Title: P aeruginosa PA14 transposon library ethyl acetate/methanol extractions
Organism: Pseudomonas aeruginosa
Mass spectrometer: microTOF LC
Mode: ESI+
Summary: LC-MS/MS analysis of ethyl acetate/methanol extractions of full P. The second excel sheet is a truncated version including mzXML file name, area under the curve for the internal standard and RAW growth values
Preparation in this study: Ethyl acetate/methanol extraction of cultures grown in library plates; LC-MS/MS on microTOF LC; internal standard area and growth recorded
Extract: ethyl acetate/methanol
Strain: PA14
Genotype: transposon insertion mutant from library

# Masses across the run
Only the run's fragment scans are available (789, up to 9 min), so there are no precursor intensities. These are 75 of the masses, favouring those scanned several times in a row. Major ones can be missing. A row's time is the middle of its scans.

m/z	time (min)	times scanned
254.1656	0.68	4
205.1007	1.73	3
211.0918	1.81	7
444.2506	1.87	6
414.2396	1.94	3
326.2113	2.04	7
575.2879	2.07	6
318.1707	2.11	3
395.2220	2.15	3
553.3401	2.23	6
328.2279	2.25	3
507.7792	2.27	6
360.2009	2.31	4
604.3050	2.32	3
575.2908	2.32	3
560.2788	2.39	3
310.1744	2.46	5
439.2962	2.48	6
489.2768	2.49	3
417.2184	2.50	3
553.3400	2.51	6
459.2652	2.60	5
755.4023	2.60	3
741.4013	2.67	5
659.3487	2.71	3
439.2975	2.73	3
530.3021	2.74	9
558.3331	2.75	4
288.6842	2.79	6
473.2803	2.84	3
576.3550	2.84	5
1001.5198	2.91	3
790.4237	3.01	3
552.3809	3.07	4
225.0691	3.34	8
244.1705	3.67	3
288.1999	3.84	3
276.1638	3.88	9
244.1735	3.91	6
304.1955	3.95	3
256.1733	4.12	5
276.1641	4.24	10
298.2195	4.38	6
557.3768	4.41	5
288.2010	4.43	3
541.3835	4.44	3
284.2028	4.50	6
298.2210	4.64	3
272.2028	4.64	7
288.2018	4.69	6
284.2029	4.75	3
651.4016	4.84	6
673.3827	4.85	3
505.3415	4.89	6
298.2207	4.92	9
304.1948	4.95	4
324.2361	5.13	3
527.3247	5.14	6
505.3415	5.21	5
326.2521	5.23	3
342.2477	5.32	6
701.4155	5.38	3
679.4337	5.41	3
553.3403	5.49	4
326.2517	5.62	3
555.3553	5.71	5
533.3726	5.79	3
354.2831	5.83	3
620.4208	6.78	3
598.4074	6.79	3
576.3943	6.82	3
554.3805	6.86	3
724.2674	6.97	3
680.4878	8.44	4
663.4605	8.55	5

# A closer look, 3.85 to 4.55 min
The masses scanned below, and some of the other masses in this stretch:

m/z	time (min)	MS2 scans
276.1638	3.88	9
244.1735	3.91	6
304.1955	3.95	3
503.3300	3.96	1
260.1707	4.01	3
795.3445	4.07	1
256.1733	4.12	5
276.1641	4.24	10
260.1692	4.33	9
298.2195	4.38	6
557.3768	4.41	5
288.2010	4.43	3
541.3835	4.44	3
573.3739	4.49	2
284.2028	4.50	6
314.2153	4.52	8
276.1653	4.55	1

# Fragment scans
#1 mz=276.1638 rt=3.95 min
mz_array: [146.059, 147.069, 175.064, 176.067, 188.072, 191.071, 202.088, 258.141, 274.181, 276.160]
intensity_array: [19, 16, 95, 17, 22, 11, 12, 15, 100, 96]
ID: C16H22NO3+; most likely C16H21NO3 as [M+H]+. No structure assigned. Class: Quinolines and derivatives.
Candidates for C16H21NO3 [M+H]+, with the chance of each: 10% 2-heptyl-1,3-dihydroxyquinolin-4-one, CCCCCCCc1c(O)c(=O)c2ccccc2n1O; 9% 3-hydroxy-2-(7-hydroxyheptyl)-1H-quinolin-4-one, OCCCCCCCc1nc2ccccc2c(O)c1O (in silico); 3% O=c1cc(CCCCCCCO)[nH]c2c(O)cccc12 (in silico); 78% not listed
Peak assignments: m/z 146.059 C9H8NO+; m/z 188.072 C11H10NO2+ loss of C5H12O; m/z 191.071 C11H11O3+ loss of C5H11N; m/z 202.088 C12H12NO2+ loss of C4H10O; m/z 276.160 C16H22NO3+ precursor

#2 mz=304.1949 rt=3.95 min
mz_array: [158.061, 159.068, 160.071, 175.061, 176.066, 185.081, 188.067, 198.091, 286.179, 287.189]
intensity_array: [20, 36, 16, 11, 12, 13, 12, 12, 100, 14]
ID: Tentative composition C18H26NO3+. This scan alone may not settle the call.
Peak assignments: m/z 158.061 C10H8NO+; m/z 286.179 C18H24NO2+ loss of H2O

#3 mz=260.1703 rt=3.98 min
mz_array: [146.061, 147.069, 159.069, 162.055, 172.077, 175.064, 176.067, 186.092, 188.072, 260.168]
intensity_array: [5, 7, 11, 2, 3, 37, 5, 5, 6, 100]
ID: Reads as calcium adduct ion (CaC15H26N+). This scan alone may not settle the call.

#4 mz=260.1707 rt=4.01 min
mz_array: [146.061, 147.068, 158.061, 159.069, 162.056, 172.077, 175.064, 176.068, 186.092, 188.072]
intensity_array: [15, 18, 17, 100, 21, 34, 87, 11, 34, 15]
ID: Reads as calcium adduct ion (CaC15H26N+).

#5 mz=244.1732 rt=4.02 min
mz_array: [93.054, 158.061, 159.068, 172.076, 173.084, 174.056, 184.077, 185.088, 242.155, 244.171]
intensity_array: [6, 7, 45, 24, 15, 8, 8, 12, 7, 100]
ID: C16H22NO+; most likely C16H21NO as [M+H]+. No structure assigned. Class: Quinolines and derivatives.
Candidates for C16H21NO [M+H]+, with the chance of each: 36% HHQ, CCCCCCCc1cc(=O)c2ccccc2[nH]1; 5% 2-(5-methylhexyl)-1H-quinolin-4-one, CC(C)CCCCc1cc(=O)c2ccccc2[nH]1; 59% not listed
Peak assignments: m/z 158.061 C10H8NO+ loss of C6H14; m/z 172.076 C11H10NO+ loss of C5H12; m/z 244.171 C16H22NO+ precursor

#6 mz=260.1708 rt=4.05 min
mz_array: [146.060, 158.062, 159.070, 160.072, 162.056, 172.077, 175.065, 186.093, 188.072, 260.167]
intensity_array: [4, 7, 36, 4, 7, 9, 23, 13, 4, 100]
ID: Reads as calcium adduct ion (CaC15H26N+).

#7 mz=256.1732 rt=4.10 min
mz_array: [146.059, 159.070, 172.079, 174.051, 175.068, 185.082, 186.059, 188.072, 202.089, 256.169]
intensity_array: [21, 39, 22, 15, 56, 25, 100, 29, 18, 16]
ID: Tentative composition C17H22NO+. Much of the strong signal is not assigned to this ion.

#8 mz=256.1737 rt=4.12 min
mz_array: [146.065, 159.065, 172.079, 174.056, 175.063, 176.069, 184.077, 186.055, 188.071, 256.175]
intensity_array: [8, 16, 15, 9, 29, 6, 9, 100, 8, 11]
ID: Reads as calcium adduct ion (CaC13H28O2+).

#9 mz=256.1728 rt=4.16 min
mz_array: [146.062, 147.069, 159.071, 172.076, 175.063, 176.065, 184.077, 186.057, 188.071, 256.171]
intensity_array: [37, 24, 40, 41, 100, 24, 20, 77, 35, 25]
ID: Tentative composition C17H22NO+. Much of the strong signal is not assigned to this ion.

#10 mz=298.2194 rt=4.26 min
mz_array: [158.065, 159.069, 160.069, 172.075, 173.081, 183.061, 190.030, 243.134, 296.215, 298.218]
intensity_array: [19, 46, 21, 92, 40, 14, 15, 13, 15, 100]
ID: C20H28NO+; most likely C20H27NO as [M+H]+. No structure assigned.

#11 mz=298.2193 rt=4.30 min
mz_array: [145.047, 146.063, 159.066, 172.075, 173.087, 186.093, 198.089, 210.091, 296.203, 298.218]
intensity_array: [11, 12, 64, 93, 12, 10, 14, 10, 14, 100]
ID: [M+H]+ of C20H27NO; a weak lead is CCCCCCCCC=CCc1cc(=O)c2ccccc2[nH]1 or something close to it.

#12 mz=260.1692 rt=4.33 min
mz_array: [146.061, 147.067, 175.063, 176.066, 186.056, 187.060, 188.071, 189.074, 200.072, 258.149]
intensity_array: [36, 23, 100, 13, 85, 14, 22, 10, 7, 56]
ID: Reads as calcium adduct ion (CaC15H26N+). This scan alone may not settle the call.

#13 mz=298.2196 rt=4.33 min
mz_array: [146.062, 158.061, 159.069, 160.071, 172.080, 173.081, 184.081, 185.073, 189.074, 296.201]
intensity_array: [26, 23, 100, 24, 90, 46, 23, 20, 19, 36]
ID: Tentative composition C20H28NO+. This scan alone may not settle the call.

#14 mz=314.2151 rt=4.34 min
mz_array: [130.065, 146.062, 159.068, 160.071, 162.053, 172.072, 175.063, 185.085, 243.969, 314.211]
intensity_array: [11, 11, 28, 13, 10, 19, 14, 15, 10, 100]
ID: Tentative composition C20H28NO2+. This scan alone may not settle the call.

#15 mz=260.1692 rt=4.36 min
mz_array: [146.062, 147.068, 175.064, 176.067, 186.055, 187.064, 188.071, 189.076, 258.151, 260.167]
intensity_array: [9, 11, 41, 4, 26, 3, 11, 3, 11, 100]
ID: C16H22NO2+; most likely C16H21NO2 as [M+H]+. No structure assigned.
Candidates for C16H21NO2 [M+H]+, with the chance of each: 24% 2-heptyl-3-hydroxy-4(1H)-Quinolone, CCCCCCCc1nc2ccccc2c(O)c1O; 76% not listed
Peak assignments: m/z 188.071 C11H10NO2+ loss of C5H12; m/z 260.167 C16H22NO2+ precursor

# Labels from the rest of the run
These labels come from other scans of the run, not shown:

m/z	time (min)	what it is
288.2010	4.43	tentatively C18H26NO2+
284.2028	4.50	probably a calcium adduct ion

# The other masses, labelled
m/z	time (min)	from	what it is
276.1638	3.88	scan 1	probably C16H21NO3 [M+H]+
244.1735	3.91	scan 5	probably C16H21NO [M+H]+
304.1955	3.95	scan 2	tentatively C18H26NO3+
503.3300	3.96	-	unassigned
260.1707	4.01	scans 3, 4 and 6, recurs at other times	probably a calcium adduct ion (perhaps background, or a peak's tail)
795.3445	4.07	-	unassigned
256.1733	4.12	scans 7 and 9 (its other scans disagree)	tentatively C17H22NO+ (the spectrum may be mixed)
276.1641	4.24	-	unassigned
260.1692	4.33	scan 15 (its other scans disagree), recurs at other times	probably C16H21NO2 [M+H]+ (perhaps background, or a peak's tail)
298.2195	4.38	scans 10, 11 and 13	tentatively CCCCCCCCC=CCc1cc(=O)c2ccccc2[nH]1 or an isomer, C20H27NO [M+H]+
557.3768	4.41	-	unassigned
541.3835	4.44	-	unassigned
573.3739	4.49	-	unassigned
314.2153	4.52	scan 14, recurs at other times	tentatively C20H28NO2+ (perhaps background, or a peak's tail)
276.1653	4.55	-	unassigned